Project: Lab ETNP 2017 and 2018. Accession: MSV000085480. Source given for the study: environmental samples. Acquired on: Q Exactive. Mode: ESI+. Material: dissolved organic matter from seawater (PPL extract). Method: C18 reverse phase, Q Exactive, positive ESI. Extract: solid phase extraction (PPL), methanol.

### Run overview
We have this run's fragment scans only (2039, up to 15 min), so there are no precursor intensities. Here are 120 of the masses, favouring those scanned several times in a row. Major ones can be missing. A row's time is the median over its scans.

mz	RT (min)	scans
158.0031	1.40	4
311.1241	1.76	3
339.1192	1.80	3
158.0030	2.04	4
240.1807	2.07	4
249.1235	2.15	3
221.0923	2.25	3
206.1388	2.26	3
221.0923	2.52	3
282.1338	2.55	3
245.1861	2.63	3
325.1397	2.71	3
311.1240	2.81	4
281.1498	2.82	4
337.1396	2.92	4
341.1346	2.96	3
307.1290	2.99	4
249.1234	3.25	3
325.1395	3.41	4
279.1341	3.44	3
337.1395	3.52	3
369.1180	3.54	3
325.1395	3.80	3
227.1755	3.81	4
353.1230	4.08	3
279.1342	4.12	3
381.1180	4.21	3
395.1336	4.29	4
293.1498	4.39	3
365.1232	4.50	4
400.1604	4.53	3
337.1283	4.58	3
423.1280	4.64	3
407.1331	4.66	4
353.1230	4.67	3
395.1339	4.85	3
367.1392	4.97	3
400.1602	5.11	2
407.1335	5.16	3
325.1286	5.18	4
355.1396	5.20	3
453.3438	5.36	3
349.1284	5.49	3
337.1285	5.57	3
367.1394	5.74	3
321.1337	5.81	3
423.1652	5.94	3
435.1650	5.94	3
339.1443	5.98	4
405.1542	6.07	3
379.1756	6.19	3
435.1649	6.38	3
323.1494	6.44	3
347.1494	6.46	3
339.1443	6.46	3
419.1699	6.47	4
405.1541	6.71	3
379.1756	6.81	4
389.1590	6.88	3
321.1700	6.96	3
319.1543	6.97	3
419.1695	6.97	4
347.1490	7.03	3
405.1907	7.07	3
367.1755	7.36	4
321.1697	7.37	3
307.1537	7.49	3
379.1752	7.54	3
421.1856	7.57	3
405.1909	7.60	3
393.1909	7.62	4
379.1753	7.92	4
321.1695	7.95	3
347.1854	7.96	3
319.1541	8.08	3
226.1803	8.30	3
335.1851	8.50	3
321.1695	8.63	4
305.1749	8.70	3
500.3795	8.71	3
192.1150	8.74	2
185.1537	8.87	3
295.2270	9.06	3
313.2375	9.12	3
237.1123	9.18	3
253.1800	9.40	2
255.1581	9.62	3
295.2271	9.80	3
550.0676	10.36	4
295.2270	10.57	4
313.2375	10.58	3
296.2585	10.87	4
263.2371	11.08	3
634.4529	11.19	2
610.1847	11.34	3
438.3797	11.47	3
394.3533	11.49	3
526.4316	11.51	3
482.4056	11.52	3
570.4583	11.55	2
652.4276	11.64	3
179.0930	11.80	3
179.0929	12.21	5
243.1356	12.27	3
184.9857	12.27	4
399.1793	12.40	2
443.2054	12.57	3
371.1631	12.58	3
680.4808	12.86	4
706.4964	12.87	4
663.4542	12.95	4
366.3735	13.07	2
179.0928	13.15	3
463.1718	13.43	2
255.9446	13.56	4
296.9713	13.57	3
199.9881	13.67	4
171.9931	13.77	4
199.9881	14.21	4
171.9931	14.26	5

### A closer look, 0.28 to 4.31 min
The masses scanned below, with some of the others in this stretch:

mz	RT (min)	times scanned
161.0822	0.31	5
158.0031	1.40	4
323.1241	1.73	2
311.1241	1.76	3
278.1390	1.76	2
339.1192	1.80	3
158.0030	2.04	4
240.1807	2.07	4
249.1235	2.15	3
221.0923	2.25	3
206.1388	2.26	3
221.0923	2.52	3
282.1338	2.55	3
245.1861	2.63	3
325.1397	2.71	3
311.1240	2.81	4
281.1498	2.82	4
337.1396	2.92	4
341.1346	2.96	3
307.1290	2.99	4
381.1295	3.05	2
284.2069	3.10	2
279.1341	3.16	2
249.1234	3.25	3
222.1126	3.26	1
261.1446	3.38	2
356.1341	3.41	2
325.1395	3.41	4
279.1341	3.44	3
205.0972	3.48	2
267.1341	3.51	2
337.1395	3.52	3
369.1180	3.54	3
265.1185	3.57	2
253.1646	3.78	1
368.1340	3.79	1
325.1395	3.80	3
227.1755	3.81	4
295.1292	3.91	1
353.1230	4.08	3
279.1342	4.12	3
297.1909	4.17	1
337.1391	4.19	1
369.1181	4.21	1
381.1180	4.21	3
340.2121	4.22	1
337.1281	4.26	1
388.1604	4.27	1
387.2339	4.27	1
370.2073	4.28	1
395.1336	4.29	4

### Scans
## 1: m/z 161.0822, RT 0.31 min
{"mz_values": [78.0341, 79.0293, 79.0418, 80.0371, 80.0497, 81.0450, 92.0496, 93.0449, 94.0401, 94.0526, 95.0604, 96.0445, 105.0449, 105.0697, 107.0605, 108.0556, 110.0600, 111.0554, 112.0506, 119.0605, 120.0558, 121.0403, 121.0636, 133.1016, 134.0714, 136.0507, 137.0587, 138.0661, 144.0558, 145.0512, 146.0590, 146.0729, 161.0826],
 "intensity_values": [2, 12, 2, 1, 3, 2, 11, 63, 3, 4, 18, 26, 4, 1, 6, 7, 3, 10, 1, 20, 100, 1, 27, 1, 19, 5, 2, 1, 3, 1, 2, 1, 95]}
The ion is C8H9N4+. Confidence 1.00.
Fragment ions: 161.0826: C8H9N4+ (precursor); 134.0714: C7H8N3+ (loss of HCN); 121.0636: C6H7N3+•; 120.0558: C6H6N3+ (loss of C2H3N); 119.0605: C7H7N2+ (loss of CH2N2); 108.0556: C5H6N3+ (loss of C3H3N); 107.0605: C6H7N2+ (loss of C2H2N2); 95.0604: C5H7N2+ (loss of C3H2N2); 93.0449: C5H5N2+ (loss of C3H4N2); 92.0496: C6H6N+ (loss of C2H3N3); 79.0293: C4H3N2+ (loss of C4H6N2)

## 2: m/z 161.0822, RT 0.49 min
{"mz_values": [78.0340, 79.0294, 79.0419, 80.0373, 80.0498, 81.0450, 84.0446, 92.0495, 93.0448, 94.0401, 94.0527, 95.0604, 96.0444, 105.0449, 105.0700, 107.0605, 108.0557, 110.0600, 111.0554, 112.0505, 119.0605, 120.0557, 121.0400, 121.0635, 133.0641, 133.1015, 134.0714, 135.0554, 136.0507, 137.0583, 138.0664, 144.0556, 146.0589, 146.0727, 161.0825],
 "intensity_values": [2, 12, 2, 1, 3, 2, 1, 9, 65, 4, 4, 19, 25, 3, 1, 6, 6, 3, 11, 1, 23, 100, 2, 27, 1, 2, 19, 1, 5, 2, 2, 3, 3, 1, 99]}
The ion is C8H9N4+. Confidence 1.00.
Fragment ions: 161.0825: C8H9N4+ (precursor); 134.0714: C7H8N3+ (loss of HCN); 121.0635: C6H7N3+•; 120.0557: C6H6N3+ (loss of C2H3N); 119.0605: C7H7N2+ (loss of CH2N2); 108.0557: C5H6N3+ (loss of C3H3N); 107.0605: C6H7N2+ (loss of C2H2N2); 95.0604: C5H7N2+ (loss of C3H2N2); 94.0401: C4H4N3+ (loss of C4H5N); 93.0448: C5H5N2+ (loss of C3H4N2); 92.0495: C6H6N+ (loss of C2H3N3); 79.0294: C4H3N2+ (loss of C4H6N2)

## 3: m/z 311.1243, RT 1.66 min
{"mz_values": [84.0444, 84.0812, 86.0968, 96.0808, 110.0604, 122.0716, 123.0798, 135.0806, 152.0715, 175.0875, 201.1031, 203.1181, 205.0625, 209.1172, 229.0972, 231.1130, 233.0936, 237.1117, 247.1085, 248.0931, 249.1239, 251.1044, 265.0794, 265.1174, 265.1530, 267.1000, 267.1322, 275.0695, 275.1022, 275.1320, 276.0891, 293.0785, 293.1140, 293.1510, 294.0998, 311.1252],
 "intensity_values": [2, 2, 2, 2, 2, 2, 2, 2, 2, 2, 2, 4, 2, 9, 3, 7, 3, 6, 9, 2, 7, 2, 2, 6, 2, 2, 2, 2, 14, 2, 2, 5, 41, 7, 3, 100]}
C14H19N2O6+; most likely C14H18N2O6 as [M+H]+. No structure assigned. Confidence 0.84.
Fragment ions: 311.1252: C14H19N2O6+ (precursor); 293.1140: C14H17N2O5+ (loss of H2O); 275.1022: C14H15N2O4+ (loss of 2 H2O); 249.1239: C13H17N2O3+ (loss of CH2O3); 247.1085: C13H15N2O3+ (loss of CH2O2 + H2O); 237.1117: C13H17O4+ (loss of CH2N2O2); 231.1130: C13H15N2O2+ (loss of CH4O4); 229.0972: C13H13N2O2+; 209.1172: C12H17O3+; 203.1181: C12H15N2O+; 201.1031: C12H13N2O+; 175.0875: C10H11N2O+; 152.0715: C8H10NO2+; 135.0806: C9H11O+; 123.0798: C8H11O+; 110.0604: C6H8NO+; 96.0808: C6H10N+; 86.0968: C5H12N+; 84.0812: C5H10N+; 84.0444: C4H6NO+

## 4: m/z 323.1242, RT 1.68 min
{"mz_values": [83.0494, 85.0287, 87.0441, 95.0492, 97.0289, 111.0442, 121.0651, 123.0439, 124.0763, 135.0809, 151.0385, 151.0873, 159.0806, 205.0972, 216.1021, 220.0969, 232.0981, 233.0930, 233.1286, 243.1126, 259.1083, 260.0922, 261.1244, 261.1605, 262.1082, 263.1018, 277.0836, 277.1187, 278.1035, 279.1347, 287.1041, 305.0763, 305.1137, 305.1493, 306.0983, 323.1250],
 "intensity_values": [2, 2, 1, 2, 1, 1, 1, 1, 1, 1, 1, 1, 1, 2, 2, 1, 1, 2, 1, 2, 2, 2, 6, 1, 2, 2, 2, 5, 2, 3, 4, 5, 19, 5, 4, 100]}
The ion is C15H19N2O6+. Confidence 1.00.
Fragment ions: 323.1250: C15H19N2O6+ (precursor); 306.0983: C15H16NO6+ (loss of NH3); 305.1137: C15H17N2O5+ (loss of H2O); 287.1041: C15H15N2O4+ (loss of 2 H2O); 279.1347: C14H19N2O4+ (loss of CO2); 278.1035: C14H16NO5+ (loss of CH3NO); 277.1187: C14H17N2O4+ (loss of CH2O2); 262.1082: C14H16NO4+ (loss of CH3NO2); 261.1244: C14H17N2O3+ (loss of CH2O3); 260.0922: C14H14NO4+ (loss of CH5NO2); 259.1083: C14H15N2O3+ (loss of CH2O2 + H2O); 243.1126: C14H15N2O2+ (loss of CH4O4); 233.1286: C13H17N2O2+ (loss of C2H2O4); 233.0930: C12H13N2O3+ (loss of C3H6O3); 220.0969: C12H14NO3+; 216.1021: C13H14NO2+; 205.0972: C11H13N2O2+; 159.0806: C11H11O+; 151.0873: C8H11N2O+; 151.0385: C8H7O3+; 135.0809: C9H11O+; 124.0763: C7H10NO+; 123.0439: C7H7O2+; 121.0651: C8H9O+; 111.0442: C6H7O2+; 97.0289: C5H5O2+; 95.0492: C6H7O+; 87.0441: C4H7O2+; 85.0287: C4H5O2+; 83.0494: C5H7O+

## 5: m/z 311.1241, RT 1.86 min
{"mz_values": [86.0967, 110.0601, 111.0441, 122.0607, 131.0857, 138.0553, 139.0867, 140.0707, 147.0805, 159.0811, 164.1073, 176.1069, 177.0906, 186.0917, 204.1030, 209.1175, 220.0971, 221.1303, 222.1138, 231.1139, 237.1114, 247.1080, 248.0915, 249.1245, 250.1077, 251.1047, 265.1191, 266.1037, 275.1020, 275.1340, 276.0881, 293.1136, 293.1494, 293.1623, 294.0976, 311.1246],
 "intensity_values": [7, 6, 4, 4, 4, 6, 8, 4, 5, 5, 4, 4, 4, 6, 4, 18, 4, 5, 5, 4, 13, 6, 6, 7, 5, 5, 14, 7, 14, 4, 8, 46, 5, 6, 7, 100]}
C14H19N2O6+; most likely C14H18N2O6 as [M+H]+. No structure assigned. Confidence 0.82.
Fragment ions: 311.1246: C14H19N2O6+ (precursor); 294.0976: C14H16NO6+ (loss of NH3); 293.1136: C14H17N2O5+ (loss of H2O); 275.1020: C14H15N2O4+ (loss of 2 H2O); 265.1191: C13H17N2O4+ (loss of CH2O2); 250.1077: C13H16NO4+ (loss of CH3NO2); 249.1245: C13H17N2O3+ (loss of CH2O3); 248.0915: C13H14NO4+ (loss of CH5NO2); 247.1080: C13H15N2O3+ (loss of CH2O2 + H2O); 231.1139: C13H15N2O2+ (loss of CH4O4); 220.0971: C12H14NO3+ (loss of C2H5NO3); 209.1175: C12H17O3+; 204.1030: C12H14NO2+; 186.0917: C12H12NO+; 177.0906: C11H13O2+; 176.1069: C11H14NO+; 164.1073: C10H14NO+; 159.0811: C11H11O+; 147.0805: C10H11O+; 140.0707: C7H10NO2+; 139.0867: C7H11N2O+; 138.0553: C7H8NO2+; 131.0857: C10H11+; 122.0607: C7H8NO+; 111.0441: C6H7O2+; 110.0601: C6H8NO+; 86.0967: C5H12N+

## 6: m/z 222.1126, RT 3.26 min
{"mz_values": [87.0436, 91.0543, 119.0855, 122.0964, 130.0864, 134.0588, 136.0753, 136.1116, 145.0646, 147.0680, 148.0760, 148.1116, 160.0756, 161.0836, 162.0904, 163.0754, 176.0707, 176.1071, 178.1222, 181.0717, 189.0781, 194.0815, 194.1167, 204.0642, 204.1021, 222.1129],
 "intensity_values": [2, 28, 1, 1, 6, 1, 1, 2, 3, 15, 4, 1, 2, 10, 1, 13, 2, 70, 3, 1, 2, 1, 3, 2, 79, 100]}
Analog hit: 5-Methylmellein | Cc1ccc(O)c2c1CC(C)OC2=O | [M+H]+ | delta +29.0265 | +CH3N. Formula C12H15NO3, [M+H]+. The link is tentative.
Fragment ions: 222.1129: C12H16NO3+ (precursor); 204.1021: C12H14NO2+ (loss of H2O); 176.1071: C11H14NO+ (loss of CH2O2); 161.0836: C10H11NO+•; 148.1116: C10H14N+ (loss of C2H2O3); 136.0753: C8H10NO+ (loss of C4H6O2); 119.0855: C9H11+; 91.0543: C7H7+

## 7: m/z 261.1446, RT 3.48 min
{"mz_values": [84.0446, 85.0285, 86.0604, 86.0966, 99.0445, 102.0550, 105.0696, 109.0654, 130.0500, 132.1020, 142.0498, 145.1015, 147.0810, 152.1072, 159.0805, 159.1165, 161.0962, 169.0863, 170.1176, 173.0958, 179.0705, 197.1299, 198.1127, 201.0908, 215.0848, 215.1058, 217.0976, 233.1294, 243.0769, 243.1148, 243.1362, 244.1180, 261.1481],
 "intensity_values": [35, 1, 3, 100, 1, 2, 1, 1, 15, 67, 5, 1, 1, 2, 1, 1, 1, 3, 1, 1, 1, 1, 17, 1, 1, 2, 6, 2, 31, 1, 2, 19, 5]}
C11H21N2O5+; most likely C11H20N2O5 as [M+H]+. No structure assigned. Confidence 0.98. Likely class: Carboxylic acids and derivatives.
Fragment ions: 244.1180: C11H18NO5+ (loss of NH3); 198.1127: C10H16NO3+ (loss of CH5NO2); 142.0498: C6H8NO3+; 132.1020: C6H14NO2+; 130.0500: C5H8NO3+; 86.0966: C5H12N+; 84.0446: C4H6NO+

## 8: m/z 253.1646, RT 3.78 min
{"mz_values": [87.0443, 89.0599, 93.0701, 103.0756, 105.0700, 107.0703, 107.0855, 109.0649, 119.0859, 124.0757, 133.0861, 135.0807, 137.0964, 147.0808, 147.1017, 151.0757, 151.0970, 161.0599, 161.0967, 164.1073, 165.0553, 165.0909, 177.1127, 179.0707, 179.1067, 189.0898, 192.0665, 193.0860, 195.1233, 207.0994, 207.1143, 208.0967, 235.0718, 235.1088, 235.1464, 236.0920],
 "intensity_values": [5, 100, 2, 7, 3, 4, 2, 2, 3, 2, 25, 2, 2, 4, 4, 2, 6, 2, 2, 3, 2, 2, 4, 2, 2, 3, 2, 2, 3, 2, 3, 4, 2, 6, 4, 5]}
C11H25O6+; most likely C11H24O6 as [M+H]+. No structure assigned. Confidence 0.98. Likely class: Organooxygen compounds.
Fragment ions: 177.1127: C8H17O4+ (loss of C3H8O2); 151.0970: C6H15O4+; 133.0861: C6H13O3+; 103.0756: C5H11O2+; 89.0599: C4H9O2+; 87.0443: C4H7O2+

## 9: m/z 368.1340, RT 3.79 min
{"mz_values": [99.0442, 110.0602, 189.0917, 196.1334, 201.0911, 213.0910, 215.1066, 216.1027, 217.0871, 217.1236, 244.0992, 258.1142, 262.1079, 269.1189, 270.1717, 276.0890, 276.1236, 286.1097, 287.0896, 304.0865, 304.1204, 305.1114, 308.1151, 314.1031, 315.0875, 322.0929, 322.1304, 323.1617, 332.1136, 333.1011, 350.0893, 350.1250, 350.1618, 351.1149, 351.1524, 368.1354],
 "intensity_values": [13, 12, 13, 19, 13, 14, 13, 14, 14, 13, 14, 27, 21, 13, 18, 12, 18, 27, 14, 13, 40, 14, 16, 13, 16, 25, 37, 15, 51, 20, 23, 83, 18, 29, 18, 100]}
The ion is C17H22NO8+. Confidence 0.98.
Fragment ions: 368.1354: C17H22NO8+ (precursor); 350.1250: C17H20NO7+ (loss of H2O); 332.1136: C17H18NO6+ (loss of 2 H2O); 322.0929: C15H16NO7+ (loss of C2H6O); 315.0875: C17H15O6+ (loss of 2 H2O + NH3); 314.1031: C17H16NO5+ (loss of 3 H2O); 305.1114: C12H19NO8+•; 276.1236: C15H18NO4+ (loss of C2H4O4); 262.1079: C14H16NO4+; 217.0871: C13H13O3+; 216.1027: C13H14NO2+; 215.1066: C14H15O2+; 213.0910: C14H13O2+; 201.0911: C13H13O2+; 196.1334: C11H18NO2+; 189.0917: C12H13O2+; 110.0602: C6H8NO+; 99.0442: C5H7O2+

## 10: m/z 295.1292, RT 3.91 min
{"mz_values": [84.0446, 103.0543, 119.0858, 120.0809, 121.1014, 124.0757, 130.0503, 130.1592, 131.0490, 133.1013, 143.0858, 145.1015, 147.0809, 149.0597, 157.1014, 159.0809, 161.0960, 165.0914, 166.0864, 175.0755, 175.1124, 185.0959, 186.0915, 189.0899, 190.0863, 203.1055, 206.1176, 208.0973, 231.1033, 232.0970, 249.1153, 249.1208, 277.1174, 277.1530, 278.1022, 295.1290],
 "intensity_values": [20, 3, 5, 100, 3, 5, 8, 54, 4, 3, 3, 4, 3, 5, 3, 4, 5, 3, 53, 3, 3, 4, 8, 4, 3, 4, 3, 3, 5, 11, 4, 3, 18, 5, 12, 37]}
Glutamylphenylalanine, NC(CCC(=O)NC(Cc1ccccc1)C(=O)O)C(=O)O; C14H18N2O5, [M+H]+. No standard was run. Confidence 0.95. Likely class: Carboxylic acids and derivatives.
Possible structures for C14H18N2O5 [M+H]+ (probability): Glutamylphenylalanine, NC(CCC(=O)NC(Cc1ccccc1)C(=O)O)C(=O)O: 95%; not listed: 5%
Fragment ions: 295.1290: C14H19N2O5+ (precursor); 278.1022: C14H16NO5+ (loss of NH3); 232.0970: C13H14NO3+ (loss of CH5NO2); 186.0915: C12H12NO+; 166.0864: C9H12NO2+ from *NC(Cc1ccccc1)C(=O)O; 161.0960: C11H13O+; 149.0597: C9H9O2+ from *C(Cc1ccccc1)C(=O)O; 131.0490: C9H7O+; 130.0503: C5H8NO3+ from *C(=O)CCC(N)C(=O)O; 124.0757: C7H10NO+; 120.0809: C8H10N+ phenylalanine immonium; 119.0858: C9H11+; 84.0446: C4H6NO+

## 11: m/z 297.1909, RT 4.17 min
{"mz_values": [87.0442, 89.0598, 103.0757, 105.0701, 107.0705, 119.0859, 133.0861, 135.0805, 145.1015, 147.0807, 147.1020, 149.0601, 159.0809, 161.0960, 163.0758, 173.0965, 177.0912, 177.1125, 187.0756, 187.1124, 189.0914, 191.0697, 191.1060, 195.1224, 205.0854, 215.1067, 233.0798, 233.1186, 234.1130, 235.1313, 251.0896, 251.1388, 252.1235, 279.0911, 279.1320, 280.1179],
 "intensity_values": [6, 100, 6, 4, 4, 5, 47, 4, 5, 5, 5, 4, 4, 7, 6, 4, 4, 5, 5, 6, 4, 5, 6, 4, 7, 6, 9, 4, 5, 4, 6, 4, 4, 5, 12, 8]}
C13H29O7+; most likely C13H28O7 as [M+H]+. No structure assigned. Confidence 0.96. Likely class: Organooxygen compounds.
Fragment ions: 177.1125: C8H17O4+; 163.0758: C10H11O2+; 161.0960: C11H13O+; 159.0809: C11H11O+; 149.0601: C9H9O2+; 147.1020: C7H15O3+; 147.0807: C10H11O+; 145.1015: C11H13+; 133.0861: C6H13O3+; 119.0859: C9H11+; 107.0705: C4H11O3+; 103.0757: C5H11O2+; 89.0598: C4H9O2+; 87.0442: C4H7O2+

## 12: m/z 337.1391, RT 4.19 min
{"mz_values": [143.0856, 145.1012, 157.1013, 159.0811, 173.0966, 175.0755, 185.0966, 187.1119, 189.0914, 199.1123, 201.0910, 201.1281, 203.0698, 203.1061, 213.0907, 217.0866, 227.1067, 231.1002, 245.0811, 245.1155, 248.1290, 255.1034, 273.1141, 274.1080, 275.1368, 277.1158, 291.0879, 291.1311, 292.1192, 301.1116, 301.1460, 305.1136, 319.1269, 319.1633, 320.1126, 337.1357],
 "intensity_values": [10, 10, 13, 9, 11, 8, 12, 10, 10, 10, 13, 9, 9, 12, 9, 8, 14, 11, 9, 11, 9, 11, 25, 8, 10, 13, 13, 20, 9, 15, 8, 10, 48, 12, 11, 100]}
Mass differences fit NH3 to 320.1126, CH4O to 305.1136. By mass alone: 145.1012 C11H13+, 143.0856 C11H11+. No confident formula. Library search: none.

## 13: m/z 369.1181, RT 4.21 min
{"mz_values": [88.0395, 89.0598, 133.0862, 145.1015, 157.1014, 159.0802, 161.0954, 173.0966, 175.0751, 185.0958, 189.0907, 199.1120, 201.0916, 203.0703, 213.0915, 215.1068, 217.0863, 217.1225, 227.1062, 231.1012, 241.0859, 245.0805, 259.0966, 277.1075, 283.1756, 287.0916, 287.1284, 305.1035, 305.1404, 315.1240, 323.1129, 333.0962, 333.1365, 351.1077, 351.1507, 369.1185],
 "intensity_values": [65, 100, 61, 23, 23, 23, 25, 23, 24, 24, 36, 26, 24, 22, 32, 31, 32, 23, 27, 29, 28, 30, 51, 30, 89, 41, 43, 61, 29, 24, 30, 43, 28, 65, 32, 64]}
C17H21O9+; most likely C17H20O9 as [M+H]+. No structure assigned. Confidence 0.94.
Fragment ions: 369.1185: C17H21O9+ (precursor); 351.1077: C17H19O8+ (loss of H2O); 333.0962: C17H17O7+ (loss of 2 H2O); 323.1129: C16H19O7+ (loss of CH2O2); 305.1035: C16H17O6+ (loss of CH2O2 + H2O); 287.0916: C16H15O5+; 277.1075: C15H17O5+ (loss of C2H4O4); 259.0966: C15H15O4+; 245.0805: C14H13O4+; 241.0859: C15H13O3+; 231.1012: C14H15O3+; 227.1062: C15H15O2+; 217.1225: C14H17O2+; 217.0863: C13H13O3+; 215.1068: C14H15O2+; 213.0915: C14H13O2+; 203.0703: C12H11O3+; 201.0916: C13H13O2+; 199.1120: C14H15O+; 189.0907: C12H13O2+; 185.0958: C13H13O+; 175.0751: C11H11O2+; 173.0966: C12H13O+; 161.0954: C11H13O+; 159.0802: C11H11O+; 157.1014: C12H13+; 145.1015: C11H13+; 133.0862: C6H13O3+; 89.0598: C4H9O2+

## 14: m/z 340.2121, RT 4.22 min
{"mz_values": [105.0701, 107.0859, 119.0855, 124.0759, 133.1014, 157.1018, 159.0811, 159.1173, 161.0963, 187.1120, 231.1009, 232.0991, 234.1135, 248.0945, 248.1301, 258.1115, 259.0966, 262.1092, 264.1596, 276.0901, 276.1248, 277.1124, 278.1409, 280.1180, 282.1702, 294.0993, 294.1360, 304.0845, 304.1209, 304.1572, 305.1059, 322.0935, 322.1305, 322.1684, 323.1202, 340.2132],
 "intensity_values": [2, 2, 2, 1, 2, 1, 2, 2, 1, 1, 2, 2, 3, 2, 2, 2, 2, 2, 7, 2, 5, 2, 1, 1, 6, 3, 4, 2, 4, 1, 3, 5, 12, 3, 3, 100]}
Best ion formula, uncertain: C18H30NO5+. This ion alone may not settle the call.

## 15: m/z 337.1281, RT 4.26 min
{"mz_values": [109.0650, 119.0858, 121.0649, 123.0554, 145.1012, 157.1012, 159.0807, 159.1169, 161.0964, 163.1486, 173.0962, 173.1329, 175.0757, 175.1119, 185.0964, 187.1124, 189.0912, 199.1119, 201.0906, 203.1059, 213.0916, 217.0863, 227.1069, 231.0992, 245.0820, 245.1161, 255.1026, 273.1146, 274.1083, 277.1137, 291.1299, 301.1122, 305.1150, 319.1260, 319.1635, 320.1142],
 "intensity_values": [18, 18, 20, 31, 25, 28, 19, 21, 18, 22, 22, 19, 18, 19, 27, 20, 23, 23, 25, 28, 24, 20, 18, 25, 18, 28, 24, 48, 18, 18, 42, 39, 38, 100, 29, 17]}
Mass differences fit C6H10O5 to 175.0757, C6H8O6 to 161.0964. By mass alone: 173.1329 C13H17+, 163.1486 C12H19+, 159.1169 C12H15+, 157.1012 C12H13+, 145.1012 C11H13+, 123.0554 C6H7N2O+, 121.0649 C8H9O+, 119.0858 C9H11+, 109.0650 C7H9O+. No confident formula. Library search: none.

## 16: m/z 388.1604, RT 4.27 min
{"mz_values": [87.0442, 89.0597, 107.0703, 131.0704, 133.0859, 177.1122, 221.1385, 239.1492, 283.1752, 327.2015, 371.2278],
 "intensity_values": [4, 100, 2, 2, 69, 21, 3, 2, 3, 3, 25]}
C17H26NO9+; most likely C17H22O9 as [M+NH4]+. No structure assigned. Confidence 0.87.
Fragment ions: 177.1122: C8H17O4+; 133.0859: C6H13O3+; 89.0597: C4H9O2+; 87.0442: C4H7O2+

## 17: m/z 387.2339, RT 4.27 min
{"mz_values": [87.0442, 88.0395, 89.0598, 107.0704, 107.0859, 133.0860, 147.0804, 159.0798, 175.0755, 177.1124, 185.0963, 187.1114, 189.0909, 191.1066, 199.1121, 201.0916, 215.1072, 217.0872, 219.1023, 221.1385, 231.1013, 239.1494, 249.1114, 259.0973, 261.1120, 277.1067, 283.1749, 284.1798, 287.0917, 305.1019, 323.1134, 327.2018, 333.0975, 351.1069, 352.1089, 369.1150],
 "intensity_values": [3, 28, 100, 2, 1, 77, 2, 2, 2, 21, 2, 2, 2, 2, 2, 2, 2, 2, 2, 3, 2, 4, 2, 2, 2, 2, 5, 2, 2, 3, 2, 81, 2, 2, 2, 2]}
C15H35N2O9+; most likely C15H31NO9 as [M+NH4]+. No structure assigned. Confidence 0.83.
Possible structures for C15H31NO9 [M+NH4]+ (probability): NC(=O)OCCOCCOCCOCCOCCOCCOCCO (in silico): 20%; not listed: 80%
Fragment ions: 327.2018: C14H31O8+ (loss of CH4N2O); 283.1749: C12H27O7+; 239.1494: C10H23O6+; 177.1124: C8H17O4+; 133.0860: C6H13O3+; 89.0598: C4H9O2+; 88.0395: C3H6NO2+

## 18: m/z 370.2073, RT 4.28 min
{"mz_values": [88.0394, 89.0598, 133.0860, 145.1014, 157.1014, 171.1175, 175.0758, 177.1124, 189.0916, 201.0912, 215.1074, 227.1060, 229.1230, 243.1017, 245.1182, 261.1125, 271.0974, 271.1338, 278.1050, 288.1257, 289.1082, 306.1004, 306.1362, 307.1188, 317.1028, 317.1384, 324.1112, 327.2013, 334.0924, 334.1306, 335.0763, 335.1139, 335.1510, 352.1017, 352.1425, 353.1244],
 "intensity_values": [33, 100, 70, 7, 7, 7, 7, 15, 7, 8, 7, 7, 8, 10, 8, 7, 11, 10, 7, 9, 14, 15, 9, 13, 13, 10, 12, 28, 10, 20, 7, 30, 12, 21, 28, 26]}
Comes out with scan 17, and the two masses fit one molecule, C15H31NO9, as [M+NH4]+ there and [M+H]+ here. That would make the ion C15H32NO9+.
Possible structures for C15H31NO9 [M+H]+ (probability): NC(=O)OCCOCCOCCOCCOCCOCCOCCO (in silico): 17%; O=C(O)NCCOCCOCCOCCOCCOCCOCCO: 3%; not listed: 80%
Fragment ions: 327.2013: C14H31O8+ (loss of HNCO); 201.0912: C13H13O2+; 189.0916: C12H13O2+; 177.1124: C8H17O4+; 175.0758: C11H11O2+; 171.1175: C13H15+; 157.1014: C12H13+; 145.1014: C11H13+; 133.0860: C6H13O3+; 89.0598: C4H9O2+; 88.0394: C3H6NO2+

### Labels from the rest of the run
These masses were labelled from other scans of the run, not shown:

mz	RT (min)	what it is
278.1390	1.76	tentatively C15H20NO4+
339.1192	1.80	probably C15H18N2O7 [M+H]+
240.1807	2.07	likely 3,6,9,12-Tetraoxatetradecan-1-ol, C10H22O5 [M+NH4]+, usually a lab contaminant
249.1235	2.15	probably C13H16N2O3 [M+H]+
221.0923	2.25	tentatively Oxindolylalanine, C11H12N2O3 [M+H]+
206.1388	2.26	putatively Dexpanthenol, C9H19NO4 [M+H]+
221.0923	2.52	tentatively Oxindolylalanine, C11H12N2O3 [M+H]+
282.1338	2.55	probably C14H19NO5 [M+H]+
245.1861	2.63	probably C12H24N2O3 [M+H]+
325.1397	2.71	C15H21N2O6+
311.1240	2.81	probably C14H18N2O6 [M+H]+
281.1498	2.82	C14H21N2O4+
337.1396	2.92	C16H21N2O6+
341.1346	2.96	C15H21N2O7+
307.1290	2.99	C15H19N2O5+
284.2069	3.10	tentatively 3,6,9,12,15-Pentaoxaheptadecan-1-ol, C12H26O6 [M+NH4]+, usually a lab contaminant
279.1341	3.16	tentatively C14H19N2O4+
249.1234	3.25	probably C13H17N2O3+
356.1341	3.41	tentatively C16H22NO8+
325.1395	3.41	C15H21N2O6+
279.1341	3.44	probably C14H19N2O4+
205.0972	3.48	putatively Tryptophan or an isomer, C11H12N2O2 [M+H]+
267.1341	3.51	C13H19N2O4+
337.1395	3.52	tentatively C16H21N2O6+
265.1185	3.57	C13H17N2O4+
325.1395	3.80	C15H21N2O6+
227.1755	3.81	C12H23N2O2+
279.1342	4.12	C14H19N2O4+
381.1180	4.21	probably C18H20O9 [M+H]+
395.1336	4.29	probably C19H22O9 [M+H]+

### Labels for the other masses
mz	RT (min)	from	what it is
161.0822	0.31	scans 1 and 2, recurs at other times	C8H9N4+ (perhaps background, or a peak's tail)
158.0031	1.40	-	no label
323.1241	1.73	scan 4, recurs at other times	C15H19N2O6+ (perhaps background, or a peak's tail)
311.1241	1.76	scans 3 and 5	probably C14H18N2O6 [M+H]+
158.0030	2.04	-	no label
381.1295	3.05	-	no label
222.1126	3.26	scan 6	probably C12H15NO3 [M+H]+
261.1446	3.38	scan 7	probably C11H20N2O5 [M+H]+
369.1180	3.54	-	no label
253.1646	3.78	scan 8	probably C11H24O6 [M+H]+
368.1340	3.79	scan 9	C17H22NO8+
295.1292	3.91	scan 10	Glutamylphenylalanine, C14H18N2O5 [M+H]+
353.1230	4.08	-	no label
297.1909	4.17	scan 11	probably C13H28O7 [M+H]+
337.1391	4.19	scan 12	no label
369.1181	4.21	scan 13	probably C17H20O9 [M+H]+
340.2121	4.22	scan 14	tentatively C18H30NO5+
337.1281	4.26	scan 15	no label
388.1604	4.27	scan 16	probably C17H22O9 [M+NH4]+
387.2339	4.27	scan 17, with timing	probably [M+NH4]+ of the molecule that gives 370.2073 (C15H31NO9)
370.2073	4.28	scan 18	probably C15H31NO9 [M+H]+

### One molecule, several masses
- At 4.28 min, 2 masses probably come from one molecule, C15H31NO9: 370.2073 [M+H]+ and 387.2339 [M+NH4]+.